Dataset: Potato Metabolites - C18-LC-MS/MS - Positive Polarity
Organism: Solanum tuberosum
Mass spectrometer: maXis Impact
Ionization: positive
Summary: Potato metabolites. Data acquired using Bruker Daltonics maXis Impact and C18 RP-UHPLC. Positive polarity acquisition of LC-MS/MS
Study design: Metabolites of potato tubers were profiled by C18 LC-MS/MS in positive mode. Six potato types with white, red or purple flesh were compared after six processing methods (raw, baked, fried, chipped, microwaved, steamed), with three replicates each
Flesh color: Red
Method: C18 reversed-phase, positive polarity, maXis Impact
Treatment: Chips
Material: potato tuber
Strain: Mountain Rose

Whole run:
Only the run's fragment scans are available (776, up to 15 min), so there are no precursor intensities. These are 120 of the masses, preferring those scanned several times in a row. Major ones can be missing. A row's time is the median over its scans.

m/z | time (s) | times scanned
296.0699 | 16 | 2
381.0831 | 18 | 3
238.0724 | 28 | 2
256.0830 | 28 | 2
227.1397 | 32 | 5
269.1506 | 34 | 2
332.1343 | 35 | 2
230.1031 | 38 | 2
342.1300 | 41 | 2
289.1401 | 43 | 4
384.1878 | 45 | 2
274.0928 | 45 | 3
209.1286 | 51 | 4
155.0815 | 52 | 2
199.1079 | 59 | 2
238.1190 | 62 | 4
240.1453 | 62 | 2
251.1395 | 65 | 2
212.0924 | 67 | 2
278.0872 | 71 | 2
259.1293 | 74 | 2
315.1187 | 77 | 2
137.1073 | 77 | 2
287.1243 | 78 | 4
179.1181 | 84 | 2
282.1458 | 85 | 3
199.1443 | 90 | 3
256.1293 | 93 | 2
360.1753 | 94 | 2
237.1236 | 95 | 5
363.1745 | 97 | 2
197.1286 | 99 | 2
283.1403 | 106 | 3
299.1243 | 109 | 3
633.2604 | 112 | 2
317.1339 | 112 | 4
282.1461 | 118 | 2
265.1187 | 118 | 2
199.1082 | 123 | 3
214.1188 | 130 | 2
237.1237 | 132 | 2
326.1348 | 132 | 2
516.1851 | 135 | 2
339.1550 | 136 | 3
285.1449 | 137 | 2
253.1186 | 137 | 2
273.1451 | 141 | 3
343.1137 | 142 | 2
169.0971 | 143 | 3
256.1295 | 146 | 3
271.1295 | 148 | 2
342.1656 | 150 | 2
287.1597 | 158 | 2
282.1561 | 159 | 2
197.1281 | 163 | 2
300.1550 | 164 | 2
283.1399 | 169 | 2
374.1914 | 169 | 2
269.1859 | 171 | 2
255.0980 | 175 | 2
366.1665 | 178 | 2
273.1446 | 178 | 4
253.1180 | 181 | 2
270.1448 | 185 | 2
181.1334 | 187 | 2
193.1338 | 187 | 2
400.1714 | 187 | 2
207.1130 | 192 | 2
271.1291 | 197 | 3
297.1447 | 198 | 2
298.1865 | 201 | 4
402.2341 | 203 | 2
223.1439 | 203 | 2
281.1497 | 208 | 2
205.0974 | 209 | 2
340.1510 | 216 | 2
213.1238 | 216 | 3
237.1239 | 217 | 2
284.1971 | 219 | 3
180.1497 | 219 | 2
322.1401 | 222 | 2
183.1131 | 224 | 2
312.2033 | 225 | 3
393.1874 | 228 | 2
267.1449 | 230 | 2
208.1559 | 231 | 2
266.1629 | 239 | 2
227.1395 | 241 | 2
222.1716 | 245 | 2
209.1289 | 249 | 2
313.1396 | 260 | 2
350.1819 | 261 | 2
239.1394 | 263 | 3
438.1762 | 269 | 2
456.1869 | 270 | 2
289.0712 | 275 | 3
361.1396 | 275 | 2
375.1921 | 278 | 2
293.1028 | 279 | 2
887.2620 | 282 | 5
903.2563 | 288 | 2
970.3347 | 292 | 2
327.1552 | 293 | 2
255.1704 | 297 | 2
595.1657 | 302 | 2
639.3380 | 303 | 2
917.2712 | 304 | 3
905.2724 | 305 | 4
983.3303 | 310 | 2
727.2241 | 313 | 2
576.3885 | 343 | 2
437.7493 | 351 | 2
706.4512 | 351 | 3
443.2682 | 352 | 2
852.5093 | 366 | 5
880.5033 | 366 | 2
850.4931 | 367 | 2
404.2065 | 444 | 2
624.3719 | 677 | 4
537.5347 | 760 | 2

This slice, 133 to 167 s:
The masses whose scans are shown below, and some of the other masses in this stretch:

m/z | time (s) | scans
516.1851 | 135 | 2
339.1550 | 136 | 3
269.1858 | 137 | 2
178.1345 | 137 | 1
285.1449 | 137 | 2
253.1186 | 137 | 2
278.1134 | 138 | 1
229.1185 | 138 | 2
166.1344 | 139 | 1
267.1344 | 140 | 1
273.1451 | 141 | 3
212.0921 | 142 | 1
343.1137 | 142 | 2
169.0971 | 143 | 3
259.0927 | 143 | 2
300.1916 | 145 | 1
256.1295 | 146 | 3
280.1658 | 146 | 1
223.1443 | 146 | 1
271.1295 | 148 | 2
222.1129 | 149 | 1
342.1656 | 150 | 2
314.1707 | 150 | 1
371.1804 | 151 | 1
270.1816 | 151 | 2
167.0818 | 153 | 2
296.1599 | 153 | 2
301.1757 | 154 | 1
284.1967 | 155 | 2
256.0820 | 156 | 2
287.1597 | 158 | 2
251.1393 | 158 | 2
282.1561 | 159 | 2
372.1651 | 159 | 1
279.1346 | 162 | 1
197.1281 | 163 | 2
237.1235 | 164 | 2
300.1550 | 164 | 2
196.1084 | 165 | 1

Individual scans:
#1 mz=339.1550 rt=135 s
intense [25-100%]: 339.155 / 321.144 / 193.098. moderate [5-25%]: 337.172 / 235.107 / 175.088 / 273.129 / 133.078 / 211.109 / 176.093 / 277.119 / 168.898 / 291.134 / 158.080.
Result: Neutral losses: H2O to 321.144, C6H10O4 to 193.098. Fragment formulas: 321.144 C16H21N2O5+, 235.107 C12H15N2O3+, 193.098 C10H13N2O2+. Ion formula probably C16H23N2O6+.

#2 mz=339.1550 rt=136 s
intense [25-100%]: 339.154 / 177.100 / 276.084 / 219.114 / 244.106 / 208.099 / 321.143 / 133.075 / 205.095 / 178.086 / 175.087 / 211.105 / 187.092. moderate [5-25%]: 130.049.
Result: Neutral losses: H2O to 321.143. Fragments: 321.143 C16H21N2O5+, 276.084 C14H14NO5+, 219.114 C12H15N2O2+, 133.075 C8H9N2+. Ion formula probably C16H23N2O6+.

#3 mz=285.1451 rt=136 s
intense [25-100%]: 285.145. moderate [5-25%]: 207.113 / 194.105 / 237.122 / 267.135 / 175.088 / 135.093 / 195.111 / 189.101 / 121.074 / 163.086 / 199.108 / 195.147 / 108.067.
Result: Neutral losses: H2O to 267.135. Ion C13H21N2O5+, likely [M+H]+ of C13H20N2O5; structure open.

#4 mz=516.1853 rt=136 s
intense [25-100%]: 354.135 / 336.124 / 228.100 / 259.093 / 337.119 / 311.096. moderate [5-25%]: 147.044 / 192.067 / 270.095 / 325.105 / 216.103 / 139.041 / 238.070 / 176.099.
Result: Neutral losses: C6H10O5 to 354.135, C6H12O6 to 336.124.

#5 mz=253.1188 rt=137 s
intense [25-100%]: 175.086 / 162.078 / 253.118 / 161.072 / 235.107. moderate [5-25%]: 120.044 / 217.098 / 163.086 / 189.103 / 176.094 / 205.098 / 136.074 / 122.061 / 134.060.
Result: Ion C12H17N2O4+, likely [M+H]+ of C12H16N2O4; structure open.

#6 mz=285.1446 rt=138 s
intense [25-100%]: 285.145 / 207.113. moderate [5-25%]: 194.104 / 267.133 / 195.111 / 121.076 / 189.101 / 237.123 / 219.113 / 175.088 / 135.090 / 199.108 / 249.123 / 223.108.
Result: Fragments: 267.133 C13H19N2O4+, 207.113 C11H15N2O2+. Ion C13H21N2O5+, likely [M+H]+ of C13H20N2O5; structure open.

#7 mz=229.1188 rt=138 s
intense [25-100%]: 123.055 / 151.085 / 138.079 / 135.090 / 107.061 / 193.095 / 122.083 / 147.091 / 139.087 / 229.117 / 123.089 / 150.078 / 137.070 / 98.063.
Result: Fragment formulas: 151.085 C8H11N2O+, 123.055 C6H7N2O+. Ion C10H17N2O4+, likely [M+H]+ of C10H16N2O4; structure open. Likely class: Diazines.
Structure candidates for C10H16N2O4 [M+H]+, most likely first: 1-(5-ethylpyrazin-2-yl)butane-1,2,3,4-tetrol, CCc1cnc(C(O)C(O)C(O)CO)cn1 0.18 | 1-(6-ethylpyrazin-2-yl)butane-1,2,3,4-tetrol, CCc1cncc(C(O)C(O)C(O)CO)n1 0.14 | 1-(5,6-dimethylpyrazin-2-yl)butane-1,2,3,4-tetrol, Cc1ncc(C(O)C(O)C(O)CO)nc1C 0.04 | none of these 0.64

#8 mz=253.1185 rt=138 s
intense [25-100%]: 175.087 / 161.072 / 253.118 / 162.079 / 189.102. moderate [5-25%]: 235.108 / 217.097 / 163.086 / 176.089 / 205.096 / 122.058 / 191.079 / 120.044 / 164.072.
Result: Peaks explained: 189.102 C11H13N2O+, 175.087 C10H11N2O+, 161.072 C9H9N2O+. The ion is C12H17N2O4+.

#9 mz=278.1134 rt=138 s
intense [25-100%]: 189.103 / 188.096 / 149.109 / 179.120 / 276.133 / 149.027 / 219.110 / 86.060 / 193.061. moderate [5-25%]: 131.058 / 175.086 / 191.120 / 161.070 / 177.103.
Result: Ion formula probably C13H16N3O4+.

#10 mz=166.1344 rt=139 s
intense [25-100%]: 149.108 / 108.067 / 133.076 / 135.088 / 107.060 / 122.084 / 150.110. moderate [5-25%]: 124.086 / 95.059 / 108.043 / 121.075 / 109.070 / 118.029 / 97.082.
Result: Neutral losses: NH3 to 149.108, C3H9N to 107.060. Ion C9H16N3+, likely [M+H]+ of C9H15N3; structure open. Some main peaks are unassigned, so the spectrum may be mixed.

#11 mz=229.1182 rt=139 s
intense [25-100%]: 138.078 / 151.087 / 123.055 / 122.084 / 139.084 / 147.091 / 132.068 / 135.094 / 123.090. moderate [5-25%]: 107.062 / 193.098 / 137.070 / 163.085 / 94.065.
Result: Fragment formulas: 151.087 C8H11N2O+, 123.055 C6H7N2O+. Ion C10H17N2O4+, likely [M+H]+ of C10H16N2O4; structure open.
Structure candidates for C10H16N2O4 [M+H]+, most likely first: 1-(5-ethylpyrazin-2-yl)butane-1,2,3,4-tetrol, CCc1cnc(C(O)C(O)C(O)CO)cn1 0.18 | 1-(6-ethylpyrazin-2-yl)butane-1,2,3,4-tetrol, CCc1cncc(C(O)C(O)C(O)CO)n1 0.14 | 1-(5,6-dimethylpyrazin-2-yl)butane-1,2,3,4-tetrol, Cc1ncc(C(O)C(O)C(O)CO)nc1C 0.04 | none of these 0.64

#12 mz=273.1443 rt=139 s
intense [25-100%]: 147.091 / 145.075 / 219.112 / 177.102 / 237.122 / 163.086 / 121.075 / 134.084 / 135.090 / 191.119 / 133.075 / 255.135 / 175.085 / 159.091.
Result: Ion C12H21N2O5+, likely [M+H]+ of C12H20N2O5; structure open.
Structure candidates for C12H20N2O5 [M+H]+, most likely first: 4-[5-(3,4-dihydroxybutyl)pyrazin-2-yl]butane-1,2,3-triol, OCC(O)CCc1cnc(CC(O)C(O)CO)cn1 0.18 | none of these 0.82

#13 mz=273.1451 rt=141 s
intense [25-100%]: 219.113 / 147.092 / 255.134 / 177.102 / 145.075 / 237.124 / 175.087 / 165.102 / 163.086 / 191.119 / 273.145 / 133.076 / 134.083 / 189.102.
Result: Ion C12H21N2O5+, likely [M+H]+ of C12H20N2O5; structure open. Likely class: Diazines.
Structure candidates for C12H20N2O5 [M+H]+, most likely first: 4-[5-(3,4-dihydroxybutyl)pyrazin-2-yl]butane-1,2,3-triol, OCC(O)CCc1cnc(CC(O)C(O)CO)cn1 0.18 | none of these 0.82

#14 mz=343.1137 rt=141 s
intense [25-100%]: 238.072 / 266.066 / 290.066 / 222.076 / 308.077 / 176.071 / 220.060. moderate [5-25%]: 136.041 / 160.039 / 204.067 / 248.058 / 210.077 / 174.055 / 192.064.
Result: The ion is C14H19N2O8+.

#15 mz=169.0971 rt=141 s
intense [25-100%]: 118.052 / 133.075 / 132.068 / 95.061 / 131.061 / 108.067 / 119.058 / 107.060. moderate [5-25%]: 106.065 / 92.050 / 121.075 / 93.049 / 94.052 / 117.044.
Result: Fragments: 133.075 C8H9N2+, 121.075 C7H9N2+, 107.060 C6H7N2+, 106.065 C7H8N+, 95.061 C5H7N2+, 92.050 C6H6N+. Ion C8H13N2O2+, likely [M+H]+ of C8H12N2O2; structure open. Likely class: Diazines.

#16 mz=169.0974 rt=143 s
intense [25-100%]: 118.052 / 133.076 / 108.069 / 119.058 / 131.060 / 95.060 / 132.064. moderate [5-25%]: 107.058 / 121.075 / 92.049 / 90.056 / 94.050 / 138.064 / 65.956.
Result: Ion C8H13N2O2+, likely [M+H]+ of C8H12N2O2; structure open.

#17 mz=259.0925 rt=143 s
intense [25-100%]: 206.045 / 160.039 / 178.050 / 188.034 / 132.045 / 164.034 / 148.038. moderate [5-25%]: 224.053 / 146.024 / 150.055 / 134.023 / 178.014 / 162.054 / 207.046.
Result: The ion is C10H15N2O6+.

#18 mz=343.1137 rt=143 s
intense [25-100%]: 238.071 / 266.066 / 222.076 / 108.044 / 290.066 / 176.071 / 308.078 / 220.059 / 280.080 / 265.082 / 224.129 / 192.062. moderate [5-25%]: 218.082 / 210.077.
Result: Neutral losses: H2O + NH3 to 308.078. Fragment formulas: 266.066 C12H12NO6+, 238.071 C11H12NO5+, 222.076 C11H12NO4+, 108.044 C6H6NO+. Ion formula probably C14H19N2O8+.

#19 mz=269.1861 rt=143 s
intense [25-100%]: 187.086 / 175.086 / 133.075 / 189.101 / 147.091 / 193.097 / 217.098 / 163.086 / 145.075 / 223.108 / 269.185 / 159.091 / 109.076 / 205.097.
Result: By mass alone: 109.076 C6H9N2+.

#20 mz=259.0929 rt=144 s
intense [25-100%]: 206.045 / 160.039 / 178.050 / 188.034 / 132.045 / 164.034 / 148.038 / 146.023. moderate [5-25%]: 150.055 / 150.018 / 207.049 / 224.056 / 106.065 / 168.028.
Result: Assigned ions: 206.045 C10H8NO4+, 188.034 C10H6NO3+, 178.050 C9H8NO3+, 160.039 C9H6NO2+. The ion is C10H15N2O6+.

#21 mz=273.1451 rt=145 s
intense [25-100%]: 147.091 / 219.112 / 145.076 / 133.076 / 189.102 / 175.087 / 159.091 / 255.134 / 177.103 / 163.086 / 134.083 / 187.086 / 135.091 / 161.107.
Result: Assigned ions: 219.112 C12H15N2O2+, 189.102 C11H13N2O+, 175.087 C10H11N2O+, 159.091 C10H11N2+, 145.076 C9H9N2+, 133.076 C8H9N2+. Ion C12H21N2O5+, likely [M+H]+ of C12H20N2O5; structure open. Likely class: Diazines.
Structure candidates for C12H20N2O5 [M+H]+, most likely first: 4-[5-(3,4-dihydroxybutyl)pyrazin-2-yl]butane-1,2,3-triol, OCC(O)CCc1cnc(CC(O)C(O)CO)cn1 0.18 | none of these 0.82

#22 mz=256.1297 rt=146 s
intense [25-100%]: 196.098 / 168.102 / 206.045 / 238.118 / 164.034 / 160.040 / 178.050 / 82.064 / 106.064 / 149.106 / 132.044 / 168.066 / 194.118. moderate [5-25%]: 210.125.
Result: Neutral losses: H2O to 238.118, CH2O2 to 210.125.

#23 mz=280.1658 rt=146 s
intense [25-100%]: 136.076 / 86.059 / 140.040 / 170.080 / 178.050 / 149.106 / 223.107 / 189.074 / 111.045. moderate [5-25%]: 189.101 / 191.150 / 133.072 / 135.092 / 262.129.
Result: Ion formula probably C14H22N3O3+.

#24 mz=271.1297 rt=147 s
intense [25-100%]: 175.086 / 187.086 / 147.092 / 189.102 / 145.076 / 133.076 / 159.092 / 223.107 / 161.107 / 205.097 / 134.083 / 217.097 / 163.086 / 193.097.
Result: Fragments: 189.102 C11H13N2O+, 187.086 C11H11N2O+, 175.086 C10H11N2O+, 145.076 C9H9N2+. Ion C12H19N2O5+, likely [M+H]+ of C12H18N2O5; structure open.
Structure candidates, most likely first: OCC(O)C=Cc1cnc(CC(O)C(O)CO)cn1 as [M+H]+ 0.43 | 4-[6-(2,3,4-trihydroxybutyl)pyrazin-2-yl]butane-1,2,3-triol, OCC(O)C(O)Cc1cncc(CC(O)C(O)CO)n1 as [M+H-H2O]+ 0.06 | none of these 0.51

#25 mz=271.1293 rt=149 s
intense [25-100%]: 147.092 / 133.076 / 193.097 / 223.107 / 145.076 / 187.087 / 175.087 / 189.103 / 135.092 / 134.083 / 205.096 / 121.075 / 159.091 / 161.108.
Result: Ion C12H19N2O5+, likely [M+H]+ of C12H18N2O5; structure open.
Structure candidates, most likely first: OCC(O)C=Cc1cnc(CC(O)C(O)CO)cn1 as [M+H]+ 0.43 | 4-[6-(2,3,4-trihydroxybutyl)pyrazin-2-yl]butane-1,2,3-triol, OCC(O)C(O)Cc1cncc(CC(O)C(O)CO)n1 as [M+H-H2O]+ 0.06 | none of these 0.51

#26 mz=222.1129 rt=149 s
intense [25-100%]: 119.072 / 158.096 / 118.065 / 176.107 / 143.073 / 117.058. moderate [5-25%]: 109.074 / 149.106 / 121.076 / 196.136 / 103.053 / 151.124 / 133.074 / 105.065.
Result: Ion C12H16NO3+, likely [M+H]+ of C12H15NO3; structure open.
Structure candidates for C12H15NO3 [M+H]+, most likely first: 2-methyl-6-phenylmorpholine-3-carboxylic acid, CC1OC(c2ccccc2)CNC1C(=O)O 0.13 | none of these 0.87

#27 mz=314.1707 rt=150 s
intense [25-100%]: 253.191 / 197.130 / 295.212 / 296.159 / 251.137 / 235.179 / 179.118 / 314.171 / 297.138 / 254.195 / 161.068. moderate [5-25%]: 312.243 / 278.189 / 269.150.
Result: Neutral losses: H2O to 296.159, CH3NO to 269.150. The ion is C14H24N3O5+. This ion alone may not settle the call.

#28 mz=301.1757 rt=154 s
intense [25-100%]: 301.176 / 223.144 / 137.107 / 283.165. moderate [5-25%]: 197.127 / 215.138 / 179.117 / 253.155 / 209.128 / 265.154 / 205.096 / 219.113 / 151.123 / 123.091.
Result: Ion C14H25N2O5+; neutral C14H24N2O5, RDBE 4; structure open.

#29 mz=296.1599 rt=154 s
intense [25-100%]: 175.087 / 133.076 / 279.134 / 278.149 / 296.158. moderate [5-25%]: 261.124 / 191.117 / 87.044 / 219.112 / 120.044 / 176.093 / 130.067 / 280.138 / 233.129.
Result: Best formula C14H21N3O4 as [M+H]+; not identified further.

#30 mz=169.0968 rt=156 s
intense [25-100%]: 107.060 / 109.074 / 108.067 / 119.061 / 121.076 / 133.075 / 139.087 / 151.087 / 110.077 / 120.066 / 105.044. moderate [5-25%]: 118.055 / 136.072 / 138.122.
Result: Fragments: 151.087 C8H11N2O+, 139.087 C7H11N2O+, 133.075 C8H9N2+, 121.076 C7H9N2+, 119.061 C7H7N2+, 107.060 C6H7N2+. Ion C8H13N2O2+, likely [M+H]+ of C8H12N2O2; structure open.

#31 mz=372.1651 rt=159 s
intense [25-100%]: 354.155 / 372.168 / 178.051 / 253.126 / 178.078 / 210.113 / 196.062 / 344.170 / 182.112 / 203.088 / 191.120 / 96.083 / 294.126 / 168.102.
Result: Neutral losses: H2O to 354.155, CO to 344.170, C6H10O5 to 210.113.

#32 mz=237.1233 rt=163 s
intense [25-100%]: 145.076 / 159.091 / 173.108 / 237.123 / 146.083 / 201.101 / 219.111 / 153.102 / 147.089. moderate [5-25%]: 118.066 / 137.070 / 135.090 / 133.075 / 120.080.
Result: Fragments: 173.108 C11H13N2+, 159.091 C10H11N2+, 145.076 C9H9N2+. The ion is C12H17N2O3+.

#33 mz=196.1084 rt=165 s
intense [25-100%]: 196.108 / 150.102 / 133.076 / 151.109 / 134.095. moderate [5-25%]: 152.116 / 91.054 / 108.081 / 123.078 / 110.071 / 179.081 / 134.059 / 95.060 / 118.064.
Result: The ion is C9H14N3O2+.

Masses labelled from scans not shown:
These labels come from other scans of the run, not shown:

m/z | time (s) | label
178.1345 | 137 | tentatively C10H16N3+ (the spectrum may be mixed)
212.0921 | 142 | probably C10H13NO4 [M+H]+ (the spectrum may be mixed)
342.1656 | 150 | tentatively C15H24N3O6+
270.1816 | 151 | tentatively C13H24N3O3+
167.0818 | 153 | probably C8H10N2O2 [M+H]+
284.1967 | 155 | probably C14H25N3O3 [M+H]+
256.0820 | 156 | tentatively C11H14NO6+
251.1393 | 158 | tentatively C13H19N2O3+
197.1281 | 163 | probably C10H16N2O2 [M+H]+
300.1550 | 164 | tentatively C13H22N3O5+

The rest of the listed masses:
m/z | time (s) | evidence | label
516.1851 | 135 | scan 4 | unknown
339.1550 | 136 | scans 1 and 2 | tentatively C16H23N2O6+
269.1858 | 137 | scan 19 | unknown
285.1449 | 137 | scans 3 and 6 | probably C13H20N2O5 [M+H]+
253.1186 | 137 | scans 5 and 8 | probably C12H16N2O4 [M+H]+
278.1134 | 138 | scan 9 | tentatively C13H16N3O4+
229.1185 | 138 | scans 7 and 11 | probably C10H16N2O4 [M+H]+
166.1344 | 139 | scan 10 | probably C9H15N3 [M+H]+ (the spectrum may be mixed)
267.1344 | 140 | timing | probably [M+H-H2O]+ of the molecule that gives 285.1449 (C13H20N2O5)
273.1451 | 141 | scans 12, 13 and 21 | probably C12H20N2O5 [M+H]+
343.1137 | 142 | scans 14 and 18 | C14H19N2O8+
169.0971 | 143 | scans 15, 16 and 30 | probably C8H12N2O2 [M+H]+
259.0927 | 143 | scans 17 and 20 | C10H15N2O6+
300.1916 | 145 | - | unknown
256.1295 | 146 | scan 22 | unknown
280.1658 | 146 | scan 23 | tentatively C14H22N3O3+
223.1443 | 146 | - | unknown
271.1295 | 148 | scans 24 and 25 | probably C12H18N2O5 [M+H]+
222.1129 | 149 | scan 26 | probably C12H15NO3 [M+H]+
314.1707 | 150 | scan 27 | probably C14H24N3O5+
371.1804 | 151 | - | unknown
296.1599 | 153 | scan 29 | probably C14H21N3O4 [M+H]+
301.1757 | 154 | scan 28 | C14H25N2O5+
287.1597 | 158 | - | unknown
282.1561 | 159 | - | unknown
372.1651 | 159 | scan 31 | unknown
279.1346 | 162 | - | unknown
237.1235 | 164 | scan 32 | C12H17N2O3+
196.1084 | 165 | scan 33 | C9H14N3O2+

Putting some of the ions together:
- At 137 s, 2 masses probably come from one molecule, C13H20N2O5: 285.1449 [M+H]+ and 267.1344 [M+H-H2O]+.